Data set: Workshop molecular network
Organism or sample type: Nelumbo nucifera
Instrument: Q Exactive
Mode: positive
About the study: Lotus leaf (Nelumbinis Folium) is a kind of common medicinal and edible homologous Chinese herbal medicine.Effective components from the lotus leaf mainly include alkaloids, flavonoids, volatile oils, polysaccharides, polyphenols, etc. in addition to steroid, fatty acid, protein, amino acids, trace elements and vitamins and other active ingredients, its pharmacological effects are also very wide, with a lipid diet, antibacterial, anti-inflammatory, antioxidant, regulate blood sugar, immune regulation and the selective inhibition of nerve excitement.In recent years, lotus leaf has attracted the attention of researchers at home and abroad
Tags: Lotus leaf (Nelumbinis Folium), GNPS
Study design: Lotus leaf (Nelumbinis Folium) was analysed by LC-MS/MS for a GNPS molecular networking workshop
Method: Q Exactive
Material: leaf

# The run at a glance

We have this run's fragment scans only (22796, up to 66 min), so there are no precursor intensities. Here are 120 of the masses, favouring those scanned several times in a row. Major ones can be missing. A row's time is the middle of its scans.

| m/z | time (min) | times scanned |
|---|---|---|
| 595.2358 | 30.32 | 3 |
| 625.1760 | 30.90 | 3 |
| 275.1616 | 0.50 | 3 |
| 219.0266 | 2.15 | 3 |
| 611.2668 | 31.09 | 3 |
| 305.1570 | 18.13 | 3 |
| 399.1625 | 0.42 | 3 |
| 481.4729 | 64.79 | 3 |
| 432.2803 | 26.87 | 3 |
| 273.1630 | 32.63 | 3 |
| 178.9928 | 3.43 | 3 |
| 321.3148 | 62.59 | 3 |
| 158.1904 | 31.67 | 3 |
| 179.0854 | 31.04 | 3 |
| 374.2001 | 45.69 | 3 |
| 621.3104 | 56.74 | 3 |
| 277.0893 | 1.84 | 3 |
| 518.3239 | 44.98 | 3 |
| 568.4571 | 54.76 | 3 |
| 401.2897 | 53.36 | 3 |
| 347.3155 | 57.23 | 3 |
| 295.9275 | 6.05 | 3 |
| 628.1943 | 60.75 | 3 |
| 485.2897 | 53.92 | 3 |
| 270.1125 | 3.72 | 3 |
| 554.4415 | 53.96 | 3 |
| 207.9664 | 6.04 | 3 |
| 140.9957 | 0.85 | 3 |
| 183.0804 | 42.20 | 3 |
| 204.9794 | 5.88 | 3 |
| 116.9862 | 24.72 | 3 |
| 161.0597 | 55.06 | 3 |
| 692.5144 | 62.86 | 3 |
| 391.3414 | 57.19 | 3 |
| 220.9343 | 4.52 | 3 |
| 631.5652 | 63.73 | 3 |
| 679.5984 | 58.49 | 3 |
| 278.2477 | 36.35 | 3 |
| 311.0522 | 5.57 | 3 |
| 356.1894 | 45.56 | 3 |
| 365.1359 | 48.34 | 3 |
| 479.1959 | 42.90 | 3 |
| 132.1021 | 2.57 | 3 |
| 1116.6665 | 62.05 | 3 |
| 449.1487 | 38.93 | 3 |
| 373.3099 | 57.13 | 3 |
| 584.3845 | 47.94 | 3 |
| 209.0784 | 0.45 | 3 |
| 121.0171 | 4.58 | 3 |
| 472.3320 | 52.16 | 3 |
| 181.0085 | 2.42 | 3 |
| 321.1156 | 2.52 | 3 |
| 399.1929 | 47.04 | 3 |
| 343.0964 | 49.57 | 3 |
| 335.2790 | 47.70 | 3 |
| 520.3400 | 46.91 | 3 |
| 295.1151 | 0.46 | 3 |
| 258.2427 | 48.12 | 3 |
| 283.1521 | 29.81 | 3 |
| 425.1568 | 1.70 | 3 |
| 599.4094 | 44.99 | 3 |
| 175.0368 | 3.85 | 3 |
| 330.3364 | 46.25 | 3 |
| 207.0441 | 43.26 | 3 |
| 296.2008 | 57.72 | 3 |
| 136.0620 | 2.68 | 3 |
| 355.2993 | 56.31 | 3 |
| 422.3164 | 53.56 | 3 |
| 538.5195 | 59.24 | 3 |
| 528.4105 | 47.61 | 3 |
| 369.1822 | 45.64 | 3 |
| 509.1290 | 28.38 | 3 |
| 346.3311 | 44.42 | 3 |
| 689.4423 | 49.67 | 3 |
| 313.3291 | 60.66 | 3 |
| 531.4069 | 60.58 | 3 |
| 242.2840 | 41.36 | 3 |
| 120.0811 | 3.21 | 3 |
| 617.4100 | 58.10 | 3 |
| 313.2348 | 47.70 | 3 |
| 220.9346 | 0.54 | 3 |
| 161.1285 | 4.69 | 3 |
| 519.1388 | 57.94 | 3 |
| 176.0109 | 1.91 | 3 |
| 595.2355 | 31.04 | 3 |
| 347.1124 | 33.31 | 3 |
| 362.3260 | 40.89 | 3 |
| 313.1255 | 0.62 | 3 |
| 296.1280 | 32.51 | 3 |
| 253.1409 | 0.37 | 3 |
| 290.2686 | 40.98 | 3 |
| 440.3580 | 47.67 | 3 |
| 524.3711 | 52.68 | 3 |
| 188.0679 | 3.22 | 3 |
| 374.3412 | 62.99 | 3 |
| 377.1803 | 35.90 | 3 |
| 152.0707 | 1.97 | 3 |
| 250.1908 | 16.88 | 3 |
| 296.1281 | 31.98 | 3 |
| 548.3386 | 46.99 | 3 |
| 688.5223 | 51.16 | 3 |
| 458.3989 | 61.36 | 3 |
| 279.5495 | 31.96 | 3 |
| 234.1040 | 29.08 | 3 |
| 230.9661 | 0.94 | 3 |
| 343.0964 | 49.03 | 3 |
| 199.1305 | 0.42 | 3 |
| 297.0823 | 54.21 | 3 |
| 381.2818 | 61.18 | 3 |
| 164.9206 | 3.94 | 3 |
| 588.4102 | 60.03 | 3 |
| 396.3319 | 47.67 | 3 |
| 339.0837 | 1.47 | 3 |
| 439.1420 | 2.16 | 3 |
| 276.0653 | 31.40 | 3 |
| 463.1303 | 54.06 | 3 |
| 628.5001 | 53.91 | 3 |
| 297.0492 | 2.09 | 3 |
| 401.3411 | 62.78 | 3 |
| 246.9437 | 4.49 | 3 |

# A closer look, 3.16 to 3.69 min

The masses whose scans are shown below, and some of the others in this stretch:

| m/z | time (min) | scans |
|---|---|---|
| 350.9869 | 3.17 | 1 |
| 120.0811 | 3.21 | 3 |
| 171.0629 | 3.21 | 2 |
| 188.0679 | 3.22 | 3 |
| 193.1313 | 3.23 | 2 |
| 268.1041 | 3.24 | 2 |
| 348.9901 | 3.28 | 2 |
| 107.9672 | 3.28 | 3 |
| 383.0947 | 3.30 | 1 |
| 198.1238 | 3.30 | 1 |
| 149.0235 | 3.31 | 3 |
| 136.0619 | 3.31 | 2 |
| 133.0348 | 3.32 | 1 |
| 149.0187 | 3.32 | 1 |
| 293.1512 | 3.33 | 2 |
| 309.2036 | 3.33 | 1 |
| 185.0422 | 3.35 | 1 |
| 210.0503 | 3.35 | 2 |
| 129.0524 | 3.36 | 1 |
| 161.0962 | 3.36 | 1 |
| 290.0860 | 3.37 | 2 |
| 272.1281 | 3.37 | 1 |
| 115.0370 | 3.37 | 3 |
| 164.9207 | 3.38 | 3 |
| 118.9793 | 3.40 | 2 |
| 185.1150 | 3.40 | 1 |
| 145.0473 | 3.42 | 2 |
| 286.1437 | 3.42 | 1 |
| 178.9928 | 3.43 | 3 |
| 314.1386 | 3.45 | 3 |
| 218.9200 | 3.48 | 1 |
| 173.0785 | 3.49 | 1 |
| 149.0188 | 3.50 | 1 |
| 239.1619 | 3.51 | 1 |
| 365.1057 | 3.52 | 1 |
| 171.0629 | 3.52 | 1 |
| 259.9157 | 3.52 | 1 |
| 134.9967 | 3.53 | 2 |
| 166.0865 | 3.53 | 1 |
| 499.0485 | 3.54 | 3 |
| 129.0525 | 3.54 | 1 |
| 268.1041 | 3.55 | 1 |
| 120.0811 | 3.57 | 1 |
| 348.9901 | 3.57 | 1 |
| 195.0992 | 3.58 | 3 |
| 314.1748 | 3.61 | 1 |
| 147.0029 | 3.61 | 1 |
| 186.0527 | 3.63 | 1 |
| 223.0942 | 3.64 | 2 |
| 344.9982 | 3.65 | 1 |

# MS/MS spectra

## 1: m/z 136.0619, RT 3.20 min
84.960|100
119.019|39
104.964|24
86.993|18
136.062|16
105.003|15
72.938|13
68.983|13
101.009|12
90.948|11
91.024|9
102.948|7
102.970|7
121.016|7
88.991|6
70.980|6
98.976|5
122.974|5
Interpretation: Ion formula C5H6N5+; adduct and structure open. May be an in-source fragment. Much of the strong signal is not assigned to this ion.

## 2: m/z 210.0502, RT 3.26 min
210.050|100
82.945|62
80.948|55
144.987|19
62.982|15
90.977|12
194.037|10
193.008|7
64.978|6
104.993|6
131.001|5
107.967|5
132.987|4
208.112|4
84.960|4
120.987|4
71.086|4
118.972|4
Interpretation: Formula: undetermined. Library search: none.

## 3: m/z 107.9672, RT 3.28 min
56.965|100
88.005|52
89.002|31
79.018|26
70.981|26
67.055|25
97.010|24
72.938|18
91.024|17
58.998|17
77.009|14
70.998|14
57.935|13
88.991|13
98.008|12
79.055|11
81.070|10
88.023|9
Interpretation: Formula: undetermined. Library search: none.

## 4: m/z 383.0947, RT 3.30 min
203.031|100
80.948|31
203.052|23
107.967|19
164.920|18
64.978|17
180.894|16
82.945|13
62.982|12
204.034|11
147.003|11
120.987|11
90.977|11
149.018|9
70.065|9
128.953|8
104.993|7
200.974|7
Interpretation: Best ion formula, uncertain: C15H20NaO10+. Much of the strong signal is not assigned to this ion.

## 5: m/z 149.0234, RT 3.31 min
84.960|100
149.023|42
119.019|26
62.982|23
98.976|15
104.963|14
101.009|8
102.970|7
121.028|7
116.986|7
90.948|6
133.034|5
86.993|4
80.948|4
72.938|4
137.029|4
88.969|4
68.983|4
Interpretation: Reads as inorganic or metal-containing ion. Confidence 0.80.

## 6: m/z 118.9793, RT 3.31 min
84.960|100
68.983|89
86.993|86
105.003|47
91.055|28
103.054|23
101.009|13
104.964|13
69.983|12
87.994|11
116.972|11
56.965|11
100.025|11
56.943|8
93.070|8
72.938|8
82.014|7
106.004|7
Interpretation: Reads as inorganic or metal-containing ion. Confidence 0.80.

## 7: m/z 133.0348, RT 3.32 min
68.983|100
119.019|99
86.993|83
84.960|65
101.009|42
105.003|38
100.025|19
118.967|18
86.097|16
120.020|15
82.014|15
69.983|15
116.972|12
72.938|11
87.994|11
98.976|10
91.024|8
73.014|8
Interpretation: Reads as magnesium adduct ion (MgC3H9O4+). Confidence 0.57.

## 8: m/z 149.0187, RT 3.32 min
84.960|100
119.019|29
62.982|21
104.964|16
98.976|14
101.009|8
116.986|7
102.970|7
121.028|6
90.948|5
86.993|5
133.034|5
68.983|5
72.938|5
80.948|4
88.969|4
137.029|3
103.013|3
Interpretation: Reads as inorganic or metal-containing ion. Confidence 0.80.

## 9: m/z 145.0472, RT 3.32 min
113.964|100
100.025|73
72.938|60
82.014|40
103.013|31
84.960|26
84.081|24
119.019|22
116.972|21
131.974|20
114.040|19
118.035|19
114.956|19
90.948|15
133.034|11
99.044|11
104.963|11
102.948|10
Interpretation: Formula: undetermined. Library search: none.

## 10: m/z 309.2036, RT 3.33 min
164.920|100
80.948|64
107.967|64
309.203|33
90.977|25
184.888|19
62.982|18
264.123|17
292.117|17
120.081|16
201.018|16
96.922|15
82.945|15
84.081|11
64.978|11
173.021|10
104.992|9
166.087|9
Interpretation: Fragments with one fitting formula: 120.081 C8H10N+, 84.081 C5H10N+. Possible markers: 120.081 (phenylalanine immonium). Formula: undetermined. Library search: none.

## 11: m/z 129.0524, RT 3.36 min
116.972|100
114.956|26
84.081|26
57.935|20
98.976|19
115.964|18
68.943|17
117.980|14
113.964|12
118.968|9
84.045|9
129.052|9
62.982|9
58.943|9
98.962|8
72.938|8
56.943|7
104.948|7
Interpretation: Fragments with one fitting formula: 84.045 C4H6NO+. Formula: undetermined. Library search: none.

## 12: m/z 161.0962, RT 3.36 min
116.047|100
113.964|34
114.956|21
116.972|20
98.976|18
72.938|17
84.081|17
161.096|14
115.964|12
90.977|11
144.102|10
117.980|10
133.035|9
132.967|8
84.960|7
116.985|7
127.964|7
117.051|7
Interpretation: Fragments with one fitting formula: 84.081 C5H10N+. Possible markers: 84.081 (lysine or pipecolate immonium). Formula: undetermined. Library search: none.

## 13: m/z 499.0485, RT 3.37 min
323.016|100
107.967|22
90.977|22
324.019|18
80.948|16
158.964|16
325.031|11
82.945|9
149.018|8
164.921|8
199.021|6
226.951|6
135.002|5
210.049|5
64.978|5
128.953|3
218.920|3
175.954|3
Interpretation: Likely formula C21H16O13 ([M+Na]+, ion C21H16NaO13+).

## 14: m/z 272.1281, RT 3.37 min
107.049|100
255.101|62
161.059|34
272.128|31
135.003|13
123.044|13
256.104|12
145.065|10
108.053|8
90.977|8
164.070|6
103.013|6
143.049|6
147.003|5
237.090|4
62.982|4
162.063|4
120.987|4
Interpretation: Ion formula C16H18NO3+; adduct and structure open. Confidence 1.00. Likely class: Isoquinolines and derivatives.
Peak formulas, by exact mass: m/z 272.128 precursor; m/z 255.101 C16H15O3+ loss of NH3; m/z 164.070 C9H10NO2+; m/z 161.059 C10H9O2+; m/z 145.065 C10H9O+; m/z 143.049 C10H7O+; m/z 123.044 C7H7O2+; m/z 107.049 C7H7O+

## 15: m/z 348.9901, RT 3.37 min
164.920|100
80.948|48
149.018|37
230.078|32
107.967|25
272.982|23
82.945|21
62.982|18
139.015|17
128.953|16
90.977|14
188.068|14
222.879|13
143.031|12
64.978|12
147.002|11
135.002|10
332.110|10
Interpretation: Reads as inorganic or metal-containing ion. Confidence 0.80.

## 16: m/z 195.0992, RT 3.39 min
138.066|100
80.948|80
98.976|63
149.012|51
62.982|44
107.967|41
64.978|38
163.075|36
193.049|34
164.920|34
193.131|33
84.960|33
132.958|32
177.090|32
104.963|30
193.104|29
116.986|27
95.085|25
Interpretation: Losses from the precursor: H2O to 177.090. Fragments with one fitting formula: 138.066 C6H8N3O+, 95.085 C7H11+. Formula: undetermined. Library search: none.

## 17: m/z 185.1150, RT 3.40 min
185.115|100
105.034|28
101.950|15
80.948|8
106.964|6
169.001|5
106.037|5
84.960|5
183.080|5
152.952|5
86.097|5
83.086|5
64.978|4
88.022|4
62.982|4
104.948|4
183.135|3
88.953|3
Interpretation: Formula: undetermined. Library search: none.

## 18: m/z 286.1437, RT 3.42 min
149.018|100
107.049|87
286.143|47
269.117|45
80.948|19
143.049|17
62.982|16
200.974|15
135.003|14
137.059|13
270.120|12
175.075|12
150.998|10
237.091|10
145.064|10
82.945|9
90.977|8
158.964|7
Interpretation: Ion formula C17H20NO3+; adduct and structure open.

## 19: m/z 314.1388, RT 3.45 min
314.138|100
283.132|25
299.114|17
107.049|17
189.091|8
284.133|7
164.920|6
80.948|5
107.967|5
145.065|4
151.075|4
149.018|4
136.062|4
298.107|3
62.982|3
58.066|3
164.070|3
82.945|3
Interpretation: Likely formula C18H19NO4 ([M+H]+, ion C18H20NO4+).

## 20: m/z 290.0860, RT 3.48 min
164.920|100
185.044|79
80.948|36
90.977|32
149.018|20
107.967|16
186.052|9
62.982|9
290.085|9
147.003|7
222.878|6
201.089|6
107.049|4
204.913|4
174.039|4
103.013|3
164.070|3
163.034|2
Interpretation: Ion formula C10H13N5NaO4+; adduct and structure open. Another ion of the same compound would help confirm this. Much of the strong signal is not assigned to this ion.

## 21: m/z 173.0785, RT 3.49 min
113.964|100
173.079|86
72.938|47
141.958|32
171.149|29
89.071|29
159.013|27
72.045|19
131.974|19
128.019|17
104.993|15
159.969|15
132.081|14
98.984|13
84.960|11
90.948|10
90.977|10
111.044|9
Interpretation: Best ion formula, uncertain: C6H14NaO4+. The call may need more than this one scan. Much of the strong signal is not assigned to this ion.

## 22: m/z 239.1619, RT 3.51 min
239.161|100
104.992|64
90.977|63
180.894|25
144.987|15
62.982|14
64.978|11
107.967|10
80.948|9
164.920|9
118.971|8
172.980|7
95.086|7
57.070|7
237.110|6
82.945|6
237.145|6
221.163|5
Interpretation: Fragments with one fitting formula: 57.070 C4H9+. Formula: undetermined. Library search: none.

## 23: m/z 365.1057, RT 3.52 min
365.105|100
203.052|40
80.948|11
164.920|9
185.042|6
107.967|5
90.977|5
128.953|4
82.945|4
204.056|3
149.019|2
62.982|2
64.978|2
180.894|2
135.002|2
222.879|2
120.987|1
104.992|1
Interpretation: Likely formula C12H22O11 ([M+Na]+, ion C12H22NaO11+). Confidence 0.81.
Peak formulas, by exact mass: m/z 365.105 precursor; m/z 203.052 C6H12NaO6+; m/z 185.042 C6H10NaO5+

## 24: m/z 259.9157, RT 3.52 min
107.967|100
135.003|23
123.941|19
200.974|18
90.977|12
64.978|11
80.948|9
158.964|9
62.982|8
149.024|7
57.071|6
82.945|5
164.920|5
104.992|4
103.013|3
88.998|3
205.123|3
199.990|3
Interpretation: Reads as inorganic or metal-containing ion. Confidence 0.80.

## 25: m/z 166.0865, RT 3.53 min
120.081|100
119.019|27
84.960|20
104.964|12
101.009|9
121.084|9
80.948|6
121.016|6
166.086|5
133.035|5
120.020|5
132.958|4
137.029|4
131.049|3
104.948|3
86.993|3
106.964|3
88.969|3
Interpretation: Likely formula C9H11NO2 ([M+H]+, ion C9H12NO2+). Confidence 0.94.
Candidates, with the chance of each: Cinnamic acid, O=C(O)C=Cc1ccccc1 as [M+NH4]+ (0.11); Phenylalanine, NC(Cc1ccccc1)C(=O)O as [M+H]+ (0.07); not listed (0.82)
Peak formulas, by exact mass: m/z 166.086 precursor; m/z 120.081 C8H10N+ loss of CH2O2

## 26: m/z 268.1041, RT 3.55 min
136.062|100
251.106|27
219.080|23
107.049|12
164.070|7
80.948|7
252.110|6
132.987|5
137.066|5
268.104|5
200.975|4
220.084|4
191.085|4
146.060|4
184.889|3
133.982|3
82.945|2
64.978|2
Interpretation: Likely formula C10H13N5O4 ([M+H]+, ion C10H14N5O4+). Confidence 0.95.
Candidates for C10H13N5O4 [M+H]+, with the chance of each: Adenosine, Nc1ncnc2c1ncn2C1OC(CO)C(O)C1O (0.17); not listed (0.83)
Peak formulas, by exact mass: m/z 268.104 precursor; m/z 136.062 C5H6N5+; m/z 107.049 C7H7O+

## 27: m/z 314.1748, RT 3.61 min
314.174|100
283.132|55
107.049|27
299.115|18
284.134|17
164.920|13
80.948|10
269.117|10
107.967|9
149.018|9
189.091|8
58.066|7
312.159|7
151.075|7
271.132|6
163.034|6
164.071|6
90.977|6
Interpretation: Ion formula C19H24NO3+; adduct and structure open. Confidence 1.00.
Peak formulas, by exact mass: m/z 314.174 precursor; m/z 283.132 C18H19O3+ loss of CH5N; m/z 269.117 C17H17O3+ loss of C2H7N; m/z 189.091 C12H13O2+; m/z 164.071 C9H10NO2+; m/z 151.075 C9H11O2+; m/z 107.049 C7H7O+; m/z 58.066 C3H8N+

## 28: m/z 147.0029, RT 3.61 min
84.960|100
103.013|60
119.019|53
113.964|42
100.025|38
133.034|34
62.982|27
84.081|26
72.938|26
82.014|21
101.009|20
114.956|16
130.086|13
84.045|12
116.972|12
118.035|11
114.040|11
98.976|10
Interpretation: Losses from the precursor: CO2 to 103.013. Formula: undetermined. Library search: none.

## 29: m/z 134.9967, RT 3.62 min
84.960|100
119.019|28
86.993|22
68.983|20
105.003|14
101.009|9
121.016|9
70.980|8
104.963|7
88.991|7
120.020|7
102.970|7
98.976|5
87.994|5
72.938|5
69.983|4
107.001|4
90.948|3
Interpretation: Reads as calcium adduct ion (CaC2H7O4+). Confidence 0.68.

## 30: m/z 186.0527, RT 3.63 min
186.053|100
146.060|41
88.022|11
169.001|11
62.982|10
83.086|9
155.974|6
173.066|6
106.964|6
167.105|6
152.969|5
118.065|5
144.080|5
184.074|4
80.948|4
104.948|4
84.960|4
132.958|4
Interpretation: Fragments with one fitting formula: 146.060 C9H8NO+, 118.065 C8H8N+. Formula: undetermined. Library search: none.

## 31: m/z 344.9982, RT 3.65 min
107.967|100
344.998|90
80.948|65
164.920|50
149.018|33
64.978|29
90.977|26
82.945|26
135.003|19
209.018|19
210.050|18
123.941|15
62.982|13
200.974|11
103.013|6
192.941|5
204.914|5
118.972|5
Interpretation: Reads as inorganic or metal-containing ion. Confidence 0.80.

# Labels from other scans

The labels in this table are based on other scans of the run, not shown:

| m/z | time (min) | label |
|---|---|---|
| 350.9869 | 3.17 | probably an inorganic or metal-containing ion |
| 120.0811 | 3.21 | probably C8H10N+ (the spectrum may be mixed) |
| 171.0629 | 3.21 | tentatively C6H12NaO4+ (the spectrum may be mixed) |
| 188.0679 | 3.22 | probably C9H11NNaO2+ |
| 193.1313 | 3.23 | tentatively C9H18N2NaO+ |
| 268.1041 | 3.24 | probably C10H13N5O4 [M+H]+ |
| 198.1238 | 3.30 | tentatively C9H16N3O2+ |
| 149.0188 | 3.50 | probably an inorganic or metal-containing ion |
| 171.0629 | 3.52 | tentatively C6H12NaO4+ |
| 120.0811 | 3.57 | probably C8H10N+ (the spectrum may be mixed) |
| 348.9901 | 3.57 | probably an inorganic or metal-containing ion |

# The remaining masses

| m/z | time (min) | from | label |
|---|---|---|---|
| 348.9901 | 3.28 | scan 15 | probably an inorganic or metal-containing ion |
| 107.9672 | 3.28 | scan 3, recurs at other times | unknown (perhaps background, or a peak's tail) |
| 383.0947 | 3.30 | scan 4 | tentatively C15H20NaO10+ (the spectrum may be mixed) |
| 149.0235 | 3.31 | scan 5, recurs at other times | probably an inorganic or metal-containing ion (perhaps background, or a peak's tail) |
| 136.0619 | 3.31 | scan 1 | probably C5H6N5+ (the spectrum may be mixed) |
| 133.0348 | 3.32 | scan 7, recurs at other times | probably a magnesium adduct ion (perhaps background, or a peak's tail) |
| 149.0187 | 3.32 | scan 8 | probably an inorganic or metal-containing ion |
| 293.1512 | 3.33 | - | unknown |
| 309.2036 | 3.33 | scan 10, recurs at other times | unknown (perhaps background, or a peak's tail) |
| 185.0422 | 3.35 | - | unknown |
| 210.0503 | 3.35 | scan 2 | unknown |
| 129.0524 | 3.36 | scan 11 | unknown |
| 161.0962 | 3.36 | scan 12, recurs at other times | unknown (perhaps background, or a peak's tail) |
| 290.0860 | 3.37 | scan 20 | probably C10H13N5NaO4+ (the spectrum may be mixed) |
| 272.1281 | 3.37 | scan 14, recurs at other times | C16H18NO3+ (perhaps background, or a peak's tail) |
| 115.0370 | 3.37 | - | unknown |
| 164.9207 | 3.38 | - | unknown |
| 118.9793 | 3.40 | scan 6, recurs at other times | probably an inorganic or metal-containing ion (perhaps background, or a peak's tail) |
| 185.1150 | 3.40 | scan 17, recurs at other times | unknown (perhaps background, or a peak's tail) |
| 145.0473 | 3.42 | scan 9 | unknown |
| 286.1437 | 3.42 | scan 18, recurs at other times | probably C17H20NO3+ (perhaps background, or a peak's tail) |
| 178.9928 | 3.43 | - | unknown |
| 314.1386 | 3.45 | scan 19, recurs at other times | probably C18H19NO4 [M+H]+ (perhaps background, or a peak's tail) |
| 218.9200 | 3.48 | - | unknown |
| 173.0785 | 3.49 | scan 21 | tentatively C6H14NaO4+ (the spectrum may be mixed) |
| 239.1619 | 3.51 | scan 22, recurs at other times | unknown (perhaps background, or a peak's tail) |
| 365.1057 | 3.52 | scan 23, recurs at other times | probably C12H22O11 [M+Na]+ (perhaps background, or a peak's tail) |
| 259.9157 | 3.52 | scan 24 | probably an inorganic or metal-containing ion |
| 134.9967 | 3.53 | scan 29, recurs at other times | probably a calcium adduct ion (perhaps background, or a peak's tail) |
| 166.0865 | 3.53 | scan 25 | probably C9H11NO2 [M+H]+ |
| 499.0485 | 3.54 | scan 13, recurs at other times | probably C21H16O13 [M+Na]+ (perhaps background, or a peak's tail) |
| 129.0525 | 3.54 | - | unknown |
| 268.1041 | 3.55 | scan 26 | probably C10H13N5O4 [M+H]+ |
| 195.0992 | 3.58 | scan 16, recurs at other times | unknown (perhaps background, or a peak's tail) |
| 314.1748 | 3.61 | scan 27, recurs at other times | C19H24NO3+ (perhaps background, or a peak's tail) |
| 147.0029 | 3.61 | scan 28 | unknown |
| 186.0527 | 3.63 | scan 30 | unknown |
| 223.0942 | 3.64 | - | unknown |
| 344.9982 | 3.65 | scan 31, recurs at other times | probably an inorganic or metal-containing ion (perhaps background, or a peak's tail) |